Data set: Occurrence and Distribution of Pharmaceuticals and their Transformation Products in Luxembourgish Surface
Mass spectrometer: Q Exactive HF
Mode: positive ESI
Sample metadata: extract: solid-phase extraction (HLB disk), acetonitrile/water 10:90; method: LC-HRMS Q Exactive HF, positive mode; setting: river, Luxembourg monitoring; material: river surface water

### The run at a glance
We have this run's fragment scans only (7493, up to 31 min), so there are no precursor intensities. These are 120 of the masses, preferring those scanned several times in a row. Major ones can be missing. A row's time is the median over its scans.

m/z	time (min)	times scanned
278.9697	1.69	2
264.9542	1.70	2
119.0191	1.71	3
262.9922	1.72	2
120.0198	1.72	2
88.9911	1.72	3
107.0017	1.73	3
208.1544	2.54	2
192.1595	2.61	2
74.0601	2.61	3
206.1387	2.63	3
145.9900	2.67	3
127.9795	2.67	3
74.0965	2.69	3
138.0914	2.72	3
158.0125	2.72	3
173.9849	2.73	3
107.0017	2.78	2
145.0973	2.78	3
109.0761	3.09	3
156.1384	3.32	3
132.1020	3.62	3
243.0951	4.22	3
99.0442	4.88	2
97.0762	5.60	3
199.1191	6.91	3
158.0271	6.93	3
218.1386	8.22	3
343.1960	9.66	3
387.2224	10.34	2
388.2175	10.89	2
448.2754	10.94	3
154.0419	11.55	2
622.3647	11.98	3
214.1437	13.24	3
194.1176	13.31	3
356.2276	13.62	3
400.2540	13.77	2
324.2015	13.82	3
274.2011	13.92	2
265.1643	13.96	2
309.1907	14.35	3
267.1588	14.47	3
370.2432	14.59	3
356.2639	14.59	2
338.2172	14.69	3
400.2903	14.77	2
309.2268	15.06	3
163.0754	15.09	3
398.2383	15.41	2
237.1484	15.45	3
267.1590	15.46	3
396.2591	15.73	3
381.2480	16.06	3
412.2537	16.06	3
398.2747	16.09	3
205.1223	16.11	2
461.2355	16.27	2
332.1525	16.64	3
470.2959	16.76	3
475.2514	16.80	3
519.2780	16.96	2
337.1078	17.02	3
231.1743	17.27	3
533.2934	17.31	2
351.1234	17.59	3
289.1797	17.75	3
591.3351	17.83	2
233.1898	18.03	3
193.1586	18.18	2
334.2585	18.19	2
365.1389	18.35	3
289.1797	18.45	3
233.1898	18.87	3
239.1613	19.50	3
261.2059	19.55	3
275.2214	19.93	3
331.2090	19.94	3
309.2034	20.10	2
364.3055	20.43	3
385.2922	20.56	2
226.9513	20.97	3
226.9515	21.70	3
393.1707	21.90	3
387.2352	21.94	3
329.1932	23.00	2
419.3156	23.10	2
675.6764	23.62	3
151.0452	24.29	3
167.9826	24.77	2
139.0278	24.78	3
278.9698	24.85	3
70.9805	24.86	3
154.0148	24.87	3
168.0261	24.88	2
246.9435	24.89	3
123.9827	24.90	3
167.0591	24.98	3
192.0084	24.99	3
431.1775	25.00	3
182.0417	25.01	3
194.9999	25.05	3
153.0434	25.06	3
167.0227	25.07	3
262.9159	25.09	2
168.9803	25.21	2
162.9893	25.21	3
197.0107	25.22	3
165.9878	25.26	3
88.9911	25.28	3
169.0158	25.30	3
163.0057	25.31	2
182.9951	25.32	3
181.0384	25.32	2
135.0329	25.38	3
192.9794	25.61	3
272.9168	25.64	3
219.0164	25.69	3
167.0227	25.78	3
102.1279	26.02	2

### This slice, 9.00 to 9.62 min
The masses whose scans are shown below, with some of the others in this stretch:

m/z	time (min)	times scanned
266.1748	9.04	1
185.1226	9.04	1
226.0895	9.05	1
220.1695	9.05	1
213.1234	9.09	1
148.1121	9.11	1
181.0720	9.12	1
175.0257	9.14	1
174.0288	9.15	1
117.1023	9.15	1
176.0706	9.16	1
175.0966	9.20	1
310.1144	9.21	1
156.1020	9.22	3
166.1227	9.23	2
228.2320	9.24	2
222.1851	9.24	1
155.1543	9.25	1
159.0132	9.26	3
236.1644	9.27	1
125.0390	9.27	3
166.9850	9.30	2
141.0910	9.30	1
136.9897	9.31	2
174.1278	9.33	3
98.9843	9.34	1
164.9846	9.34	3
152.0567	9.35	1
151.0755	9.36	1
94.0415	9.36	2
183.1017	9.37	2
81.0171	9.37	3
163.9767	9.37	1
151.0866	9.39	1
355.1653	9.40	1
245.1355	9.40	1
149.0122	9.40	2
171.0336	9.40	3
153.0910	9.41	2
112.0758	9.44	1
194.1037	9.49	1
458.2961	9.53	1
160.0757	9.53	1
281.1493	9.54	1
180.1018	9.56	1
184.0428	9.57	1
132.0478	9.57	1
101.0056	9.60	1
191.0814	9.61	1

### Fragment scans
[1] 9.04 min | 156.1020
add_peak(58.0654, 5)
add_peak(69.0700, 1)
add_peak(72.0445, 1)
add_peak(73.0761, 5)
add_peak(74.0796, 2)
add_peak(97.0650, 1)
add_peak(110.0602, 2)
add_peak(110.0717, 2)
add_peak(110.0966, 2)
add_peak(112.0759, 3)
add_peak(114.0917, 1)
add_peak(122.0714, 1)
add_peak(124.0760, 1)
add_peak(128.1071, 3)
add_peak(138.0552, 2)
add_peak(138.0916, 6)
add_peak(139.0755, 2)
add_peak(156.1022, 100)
The ion is C8H14NO2+. (p = 0.96).
Peak assignments:
  58.0654 = C3H8N+ loss of C5H6O2
  69.0700 = C5H9+ loss of C3H5NO2
  72.0445 = C3H6NO+ loss of C5H8O
  97.0650 = C6H9O+ loss of C2H5NO
  110.0602 = C6H8NO+ loss of C2H6O
  110.0966 = C7H12N+ loss of CH2O2
  112.0759 = C6H10NO+ loss of C2H4O
  114.0917 = C6H12NO+ loss of C2H2O
  124.0760 = C7H10NO+ loss of CH4O
  128.1071 = C7H14NO+ loss of CO
  138.0916 = C8H12NO+ loss of H2O
  139.0755 = C8H11O2+ loss of NH3
  156.1022 = C8H14NO2+ precursor

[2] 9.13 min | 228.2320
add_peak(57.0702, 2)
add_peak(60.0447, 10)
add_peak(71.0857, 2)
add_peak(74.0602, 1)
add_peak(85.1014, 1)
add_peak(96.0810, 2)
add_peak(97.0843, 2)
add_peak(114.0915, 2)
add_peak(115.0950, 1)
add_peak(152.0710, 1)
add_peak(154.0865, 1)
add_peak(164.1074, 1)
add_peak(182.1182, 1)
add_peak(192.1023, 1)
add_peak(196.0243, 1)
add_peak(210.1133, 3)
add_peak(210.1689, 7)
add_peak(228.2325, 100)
C14H30NO+; most likely C14H29NO as [M+H]+. No structure assigned. (p = 0.93).
Peak assignments:
  57.0702 = C4H9+
  60.0447 = C2H6NO+
  71.0857 = C5H11+
  74.0602 = C3H8NO+
  85.1014 = C6H13+
  96.0810 = C6H10N+
  114.0915 = C6H12NO+
  228.2325 = C14H30NO+ precursor
Structure candidates for C14H29NO [M+H]+, most likely first:
  N-dodecylacetamide, CCCCCCCCCCCCNC(C)=O (0.40)
  not listed (0.60)

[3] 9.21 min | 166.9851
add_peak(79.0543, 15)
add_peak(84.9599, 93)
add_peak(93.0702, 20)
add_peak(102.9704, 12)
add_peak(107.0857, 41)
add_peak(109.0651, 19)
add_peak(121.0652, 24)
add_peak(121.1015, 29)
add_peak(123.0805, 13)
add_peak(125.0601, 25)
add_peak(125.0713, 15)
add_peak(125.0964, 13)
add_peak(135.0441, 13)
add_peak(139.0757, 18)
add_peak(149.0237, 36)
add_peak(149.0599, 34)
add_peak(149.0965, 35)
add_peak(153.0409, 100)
No confident match or formula.

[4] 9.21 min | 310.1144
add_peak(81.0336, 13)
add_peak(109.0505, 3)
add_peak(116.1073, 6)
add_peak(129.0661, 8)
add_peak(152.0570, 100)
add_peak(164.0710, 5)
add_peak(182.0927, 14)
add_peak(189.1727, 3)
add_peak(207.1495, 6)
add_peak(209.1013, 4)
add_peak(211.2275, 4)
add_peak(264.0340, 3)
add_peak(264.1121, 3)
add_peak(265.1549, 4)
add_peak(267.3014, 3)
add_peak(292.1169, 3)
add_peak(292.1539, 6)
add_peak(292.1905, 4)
C12H16N5O5+; most likely C12H15N5O5 as [M+H]+. No structure assigned. (p = 0.90).
Peak assignments:
  81.0336 = C5H5O+
  129.0661 = C5H9N2O2+
  152.0570 = C5H6N5O+
  164.0710 = C9H10NO2+
  182.0927 = C8H12N3O2+

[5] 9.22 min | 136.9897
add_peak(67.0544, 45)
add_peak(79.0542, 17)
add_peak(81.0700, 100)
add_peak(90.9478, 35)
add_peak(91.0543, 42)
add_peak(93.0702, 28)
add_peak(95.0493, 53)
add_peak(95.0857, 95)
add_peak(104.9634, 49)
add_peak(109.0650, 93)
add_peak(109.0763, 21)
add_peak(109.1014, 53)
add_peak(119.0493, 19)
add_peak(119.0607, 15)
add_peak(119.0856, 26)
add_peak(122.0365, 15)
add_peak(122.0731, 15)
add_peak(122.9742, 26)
Reads as iron adduct ion (FeC2H9O3+). A better scan would help confirm this. (p = 0.95)

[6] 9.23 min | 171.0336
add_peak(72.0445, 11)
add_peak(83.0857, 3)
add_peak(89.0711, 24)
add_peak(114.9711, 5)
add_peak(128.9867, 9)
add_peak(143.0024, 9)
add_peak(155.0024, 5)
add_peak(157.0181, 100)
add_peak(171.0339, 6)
Reads as calcium adduct ion (CaC7H10NNa+). (p = 0.72)

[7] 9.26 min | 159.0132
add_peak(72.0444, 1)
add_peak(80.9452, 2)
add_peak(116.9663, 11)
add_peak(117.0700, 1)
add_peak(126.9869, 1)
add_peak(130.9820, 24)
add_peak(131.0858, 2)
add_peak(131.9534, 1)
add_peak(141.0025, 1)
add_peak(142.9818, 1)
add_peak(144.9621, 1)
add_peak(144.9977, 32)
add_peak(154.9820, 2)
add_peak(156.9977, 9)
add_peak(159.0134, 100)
Mass differences fit C2H4 to 130.9820, C3H6 to 116.9663.

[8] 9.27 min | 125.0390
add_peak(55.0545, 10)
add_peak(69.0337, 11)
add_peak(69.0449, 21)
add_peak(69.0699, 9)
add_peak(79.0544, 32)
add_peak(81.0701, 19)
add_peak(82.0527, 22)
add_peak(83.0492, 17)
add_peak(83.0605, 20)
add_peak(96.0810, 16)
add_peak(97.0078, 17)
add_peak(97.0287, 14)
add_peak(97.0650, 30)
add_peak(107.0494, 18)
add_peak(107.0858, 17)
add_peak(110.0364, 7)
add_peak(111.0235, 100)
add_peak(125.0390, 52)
Mass differences fit C2H4 to 97.0078.

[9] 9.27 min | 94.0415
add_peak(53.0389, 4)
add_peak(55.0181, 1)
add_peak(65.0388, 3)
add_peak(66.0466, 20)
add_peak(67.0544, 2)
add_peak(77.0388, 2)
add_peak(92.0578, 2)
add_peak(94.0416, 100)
Mass differences fit CO to 66.0466. Low-mass fragments fit 77.0388 C6H5+, 65.0388 C5H5+, 53.0389 C4H5+.

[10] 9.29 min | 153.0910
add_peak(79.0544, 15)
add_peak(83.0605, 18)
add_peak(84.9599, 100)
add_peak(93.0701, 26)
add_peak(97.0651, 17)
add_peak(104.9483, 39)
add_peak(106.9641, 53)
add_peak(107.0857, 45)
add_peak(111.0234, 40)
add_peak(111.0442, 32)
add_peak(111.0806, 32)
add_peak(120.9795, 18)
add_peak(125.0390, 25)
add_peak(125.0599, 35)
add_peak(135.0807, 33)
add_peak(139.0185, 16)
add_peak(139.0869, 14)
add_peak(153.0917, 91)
C9H13O2+; most likely C9H12O2 as [M+H]+. No structure assigned.

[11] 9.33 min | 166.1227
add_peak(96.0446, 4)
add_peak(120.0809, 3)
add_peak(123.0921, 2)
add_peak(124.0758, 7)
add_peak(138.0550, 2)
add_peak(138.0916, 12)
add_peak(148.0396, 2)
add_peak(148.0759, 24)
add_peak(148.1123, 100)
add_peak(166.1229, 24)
The ion is C10H16NO+. (p = 1.00).
Peak assignments:
  124.0758 = C7H10NO+ loss of C3H6
  138.0916 = C8H12NO+ loss of C2H4
  148.1123 = C10H14N+ loss of H2O
  166.1229 = C10H16NO+ precursor

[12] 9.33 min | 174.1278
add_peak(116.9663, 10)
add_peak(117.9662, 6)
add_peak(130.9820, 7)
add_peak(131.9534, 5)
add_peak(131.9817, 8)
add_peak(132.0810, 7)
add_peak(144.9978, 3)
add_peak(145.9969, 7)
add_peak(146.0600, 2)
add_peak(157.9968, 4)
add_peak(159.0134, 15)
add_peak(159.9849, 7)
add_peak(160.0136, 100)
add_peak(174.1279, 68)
Ion formula probably C12H16N+. This ion alone may not settle the call. Much of the strong signal is not assigned to this ion.

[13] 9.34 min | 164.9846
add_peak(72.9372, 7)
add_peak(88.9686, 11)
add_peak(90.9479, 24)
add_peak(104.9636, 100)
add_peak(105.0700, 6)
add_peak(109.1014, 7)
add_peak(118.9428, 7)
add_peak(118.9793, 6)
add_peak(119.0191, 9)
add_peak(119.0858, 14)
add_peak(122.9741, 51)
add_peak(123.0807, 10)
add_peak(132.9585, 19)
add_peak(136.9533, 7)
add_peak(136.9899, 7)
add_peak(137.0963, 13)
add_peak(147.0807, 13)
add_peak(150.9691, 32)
Reads as iron adduct ion (FeC3H9O4+). (p = 0.97)

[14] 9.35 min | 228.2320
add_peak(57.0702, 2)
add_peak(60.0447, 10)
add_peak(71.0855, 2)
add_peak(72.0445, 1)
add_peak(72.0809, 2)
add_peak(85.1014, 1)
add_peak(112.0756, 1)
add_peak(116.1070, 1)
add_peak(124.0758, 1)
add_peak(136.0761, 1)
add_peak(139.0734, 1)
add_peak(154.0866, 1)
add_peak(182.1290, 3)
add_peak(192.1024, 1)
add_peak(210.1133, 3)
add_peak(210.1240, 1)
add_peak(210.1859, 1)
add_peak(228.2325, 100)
C14H30NO+; most likely C14H29NO as [M+H]+. No structure assigned. (p = 0.86).
Peak assignments:
  57.0702 = C4H9+
  60.0447 = C2H6NO+
  71.0855 = C5H11+
  72.0445 = C3H6NO+
  72.0809 = C4H10N+
  85.1014 = C6H13+
  116.1070 = C6H14NO+
  228.2325 = C14H30NO+ precursor
Structure candidates for C14H29NO [M+H]+, most likely first:
  N-dodecylacetamide, CCCCCCCCCCCCNC(C)=O (0.49)
  not listed (0.51)

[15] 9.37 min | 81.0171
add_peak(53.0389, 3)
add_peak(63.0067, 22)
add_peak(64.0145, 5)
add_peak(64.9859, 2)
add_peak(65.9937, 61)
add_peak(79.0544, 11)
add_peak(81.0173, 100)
Mass differences fit H2O to 63.0067.

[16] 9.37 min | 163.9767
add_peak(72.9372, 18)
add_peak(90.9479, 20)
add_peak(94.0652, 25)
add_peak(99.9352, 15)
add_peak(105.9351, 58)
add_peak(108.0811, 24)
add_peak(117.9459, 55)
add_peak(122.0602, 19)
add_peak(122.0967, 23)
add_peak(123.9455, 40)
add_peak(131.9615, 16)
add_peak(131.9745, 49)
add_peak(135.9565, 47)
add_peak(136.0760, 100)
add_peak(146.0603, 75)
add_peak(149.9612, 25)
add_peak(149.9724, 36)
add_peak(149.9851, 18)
Likely inorganic or metal-containing ion. (p = 0.80)

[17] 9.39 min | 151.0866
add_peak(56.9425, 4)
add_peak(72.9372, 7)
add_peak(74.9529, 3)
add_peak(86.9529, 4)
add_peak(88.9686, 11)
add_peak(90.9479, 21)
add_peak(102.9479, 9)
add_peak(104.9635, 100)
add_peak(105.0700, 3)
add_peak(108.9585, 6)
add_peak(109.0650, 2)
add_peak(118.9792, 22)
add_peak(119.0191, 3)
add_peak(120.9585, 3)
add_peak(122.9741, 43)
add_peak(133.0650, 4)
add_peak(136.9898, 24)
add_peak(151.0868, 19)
The ion is C8H11N2O+. This ion alone may not settle the call. Much of the strong signal is not assigned to this ion.

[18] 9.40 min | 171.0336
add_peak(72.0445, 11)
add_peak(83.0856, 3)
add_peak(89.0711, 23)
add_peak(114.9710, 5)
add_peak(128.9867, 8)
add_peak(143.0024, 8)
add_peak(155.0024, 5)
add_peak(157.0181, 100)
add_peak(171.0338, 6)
Reads as calcium adduct ion (CaC7H10NNa+). (p = 0.72)

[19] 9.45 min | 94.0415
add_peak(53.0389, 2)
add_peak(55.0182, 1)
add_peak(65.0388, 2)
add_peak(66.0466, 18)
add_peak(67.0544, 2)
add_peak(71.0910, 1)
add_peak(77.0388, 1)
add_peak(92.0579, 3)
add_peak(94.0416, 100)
Mass differences fit CO to 66.0466. Low-mass fragments fit 77.0388 C6H5+, 65.0388 C5H5+, 53.0389 C4H5+.

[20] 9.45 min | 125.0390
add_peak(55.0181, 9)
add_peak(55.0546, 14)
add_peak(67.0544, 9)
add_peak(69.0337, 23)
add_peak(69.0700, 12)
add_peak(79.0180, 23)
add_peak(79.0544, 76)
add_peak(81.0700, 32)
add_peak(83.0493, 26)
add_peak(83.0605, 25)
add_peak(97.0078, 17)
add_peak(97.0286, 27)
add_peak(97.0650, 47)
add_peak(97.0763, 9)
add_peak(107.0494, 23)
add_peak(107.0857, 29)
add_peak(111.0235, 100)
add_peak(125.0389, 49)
Mass differences fit C2H4 to 97.0078.

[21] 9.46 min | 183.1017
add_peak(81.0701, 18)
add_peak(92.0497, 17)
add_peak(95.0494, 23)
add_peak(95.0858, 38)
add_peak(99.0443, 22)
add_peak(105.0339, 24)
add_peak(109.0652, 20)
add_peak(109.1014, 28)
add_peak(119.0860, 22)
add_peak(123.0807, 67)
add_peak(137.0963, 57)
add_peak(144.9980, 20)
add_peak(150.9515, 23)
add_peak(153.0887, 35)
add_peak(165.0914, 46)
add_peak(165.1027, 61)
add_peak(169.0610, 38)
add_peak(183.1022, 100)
The ion is C10H15O3+. (p = 1.00).
Peak assignments:
  81.0701 = C6H9+
  95.0494 = C6H7O+ loss of C4H8O2
  95.0858 = C7H11+ loss of C3H4O3
  99.0443 = C5H7O2+ loss of C5H8O
  105.0339 = C7H5O+
  109.0652 = C7H9O+ loss of C3H6O2
  109.1014 = C8H13+ loss of C2H2O3
  119.0860 = C9H11+ loss of CH2O2 + H2O
  123.0807 = C8H11O+ loss of C2H4O2
  137.0963 = C9H13O+ loss of CH2O2
  165.0914 = C10H13O2+ loss of H2O
  183.1022 = C10H15O3+ precursor
Structure candidates for C10H14O3 [M+H]+, most likely first:
  5-oxo-1,2-campholide, CC12CC(=O)C(CC(=O)O1)C2(C)C (0.09)
  7,7-dimethyl-2-oxobicyclo[2.2.1]heptane-1-carboxylic acid, CC1(C)C2CCC1(C(=O)O)C(=O)C2 (0.04)
  C=C(C)C1CCC2OC(=O)CC2O1 (0.04)
  not listed (0.83)

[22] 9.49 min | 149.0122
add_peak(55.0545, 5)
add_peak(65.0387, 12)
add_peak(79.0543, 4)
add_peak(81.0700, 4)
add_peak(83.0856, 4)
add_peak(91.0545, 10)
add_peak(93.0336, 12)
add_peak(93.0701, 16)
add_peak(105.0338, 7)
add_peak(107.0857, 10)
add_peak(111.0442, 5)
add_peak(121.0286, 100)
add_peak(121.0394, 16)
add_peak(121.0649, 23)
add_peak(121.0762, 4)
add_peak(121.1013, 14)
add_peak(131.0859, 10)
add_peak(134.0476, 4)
No annotation.

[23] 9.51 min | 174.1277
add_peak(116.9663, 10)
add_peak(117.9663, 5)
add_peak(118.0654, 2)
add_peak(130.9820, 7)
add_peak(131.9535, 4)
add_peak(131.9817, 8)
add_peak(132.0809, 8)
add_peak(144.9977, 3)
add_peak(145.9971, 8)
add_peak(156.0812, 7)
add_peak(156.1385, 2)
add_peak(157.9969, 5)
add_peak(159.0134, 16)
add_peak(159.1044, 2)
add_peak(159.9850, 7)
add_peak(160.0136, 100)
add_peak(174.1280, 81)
Ion formula probably C12H16N+. This ion alone may not settle the call. Much of the strong signal is not assigned to this ion.

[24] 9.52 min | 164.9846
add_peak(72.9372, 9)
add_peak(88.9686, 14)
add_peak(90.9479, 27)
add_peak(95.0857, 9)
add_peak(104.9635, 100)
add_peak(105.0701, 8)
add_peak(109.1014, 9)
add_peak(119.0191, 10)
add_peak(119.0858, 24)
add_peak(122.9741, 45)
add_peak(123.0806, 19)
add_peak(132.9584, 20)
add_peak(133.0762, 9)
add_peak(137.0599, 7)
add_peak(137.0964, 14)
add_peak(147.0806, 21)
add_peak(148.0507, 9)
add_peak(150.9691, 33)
Reads as iron adduct ion (FeC3H9O4+). (p = 0.97)

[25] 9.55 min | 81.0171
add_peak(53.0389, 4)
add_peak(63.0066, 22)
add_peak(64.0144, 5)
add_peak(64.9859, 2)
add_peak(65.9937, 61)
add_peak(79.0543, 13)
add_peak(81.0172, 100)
Mass differences fit H2O to 63.0066.

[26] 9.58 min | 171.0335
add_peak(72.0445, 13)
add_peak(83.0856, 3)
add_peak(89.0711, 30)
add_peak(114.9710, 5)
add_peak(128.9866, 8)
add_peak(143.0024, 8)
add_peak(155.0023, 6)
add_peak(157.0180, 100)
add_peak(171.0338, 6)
Reads as calcium adduct ion (CaC7H10NNa+). (p = 0.72)

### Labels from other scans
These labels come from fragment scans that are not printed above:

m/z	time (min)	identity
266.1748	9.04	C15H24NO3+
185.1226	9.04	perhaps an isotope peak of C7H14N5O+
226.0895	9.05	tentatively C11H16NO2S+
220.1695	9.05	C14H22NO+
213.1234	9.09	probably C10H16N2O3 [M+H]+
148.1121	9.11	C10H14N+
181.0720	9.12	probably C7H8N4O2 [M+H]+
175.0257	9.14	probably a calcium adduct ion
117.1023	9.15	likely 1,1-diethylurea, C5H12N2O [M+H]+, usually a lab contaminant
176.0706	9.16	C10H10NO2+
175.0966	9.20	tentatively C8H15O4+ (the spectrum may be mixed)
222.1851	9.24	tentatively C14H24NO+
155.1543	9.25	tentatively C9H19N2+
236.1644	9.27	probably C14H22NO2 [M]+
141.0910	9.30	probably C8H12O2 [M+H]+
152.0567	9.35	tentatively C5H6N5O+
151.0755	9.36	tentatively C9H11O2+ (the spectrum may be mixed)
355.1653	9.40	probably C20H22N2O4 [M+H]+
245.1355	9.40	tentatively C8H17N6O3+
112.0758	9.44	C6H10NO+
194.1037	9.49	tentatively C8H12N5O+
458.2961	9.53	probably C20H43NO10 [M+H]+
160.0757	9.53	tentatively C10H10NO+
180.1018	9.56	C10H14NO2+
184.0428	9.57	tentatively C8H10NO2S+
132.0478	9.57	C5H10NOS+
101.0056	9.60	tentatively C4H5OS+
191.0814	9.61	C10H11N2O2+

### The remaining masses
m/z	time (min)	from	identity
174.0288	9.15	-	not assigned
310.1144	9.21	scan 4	probably C12H15N5O5 [M+H]+
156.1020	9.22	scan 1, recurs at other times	C8H14NO2+ (perhaps background, or a peak's tail)
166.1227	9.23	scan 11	C10H16NO+
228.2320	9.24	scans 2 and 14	probably C14H29NO [M+H]+
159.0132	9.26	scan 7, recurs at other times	not assigned (perhaps background, or a peak's tail)
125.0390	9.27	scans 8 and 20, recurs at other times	not assigned (perhaps background, or a peak's tail)
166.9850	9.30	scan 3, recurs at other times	not assigned (perhaps background, or a peak's tail)
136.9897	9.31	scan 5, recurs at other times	probably an iron adduct ion (perhaps background, or a peak's tail)
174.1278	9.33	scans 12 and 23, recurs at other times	tentatively C12H16N+ (the spectrum may be mixed) (perhaps background, or a peak's tail)
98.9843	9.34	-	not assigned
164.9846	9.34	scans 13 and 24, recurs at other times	probably an iron adduct ion (perhaps background, or a peak's tail)
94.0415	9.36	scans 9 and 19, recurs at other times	not assigned (perhaps background, or a peak's tail)
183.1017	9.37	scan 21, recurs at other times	C10H15O3+ (perhaps background, or a peak's tail)
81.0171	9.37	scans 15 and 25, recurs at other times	not assigned (perhaps background, or a peak's tail)
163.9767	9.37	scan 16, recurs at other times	probably an inorganic or metal-containing ion (perhaps background, or a peak's tail)
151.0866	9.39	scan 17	probably C8H11N2O+ (the spectrum may be mixed)
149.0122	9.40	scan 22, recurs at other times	not assigned (perhaps background, or a peak's tail)
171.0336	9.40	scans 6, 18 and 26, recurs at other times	probably a calcium adduct ion (perhaps background, or a peak's tail)
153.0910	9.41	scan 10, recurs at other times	probably C9H12O2 [M+H]+ (perhaps background, or a peak's tail)
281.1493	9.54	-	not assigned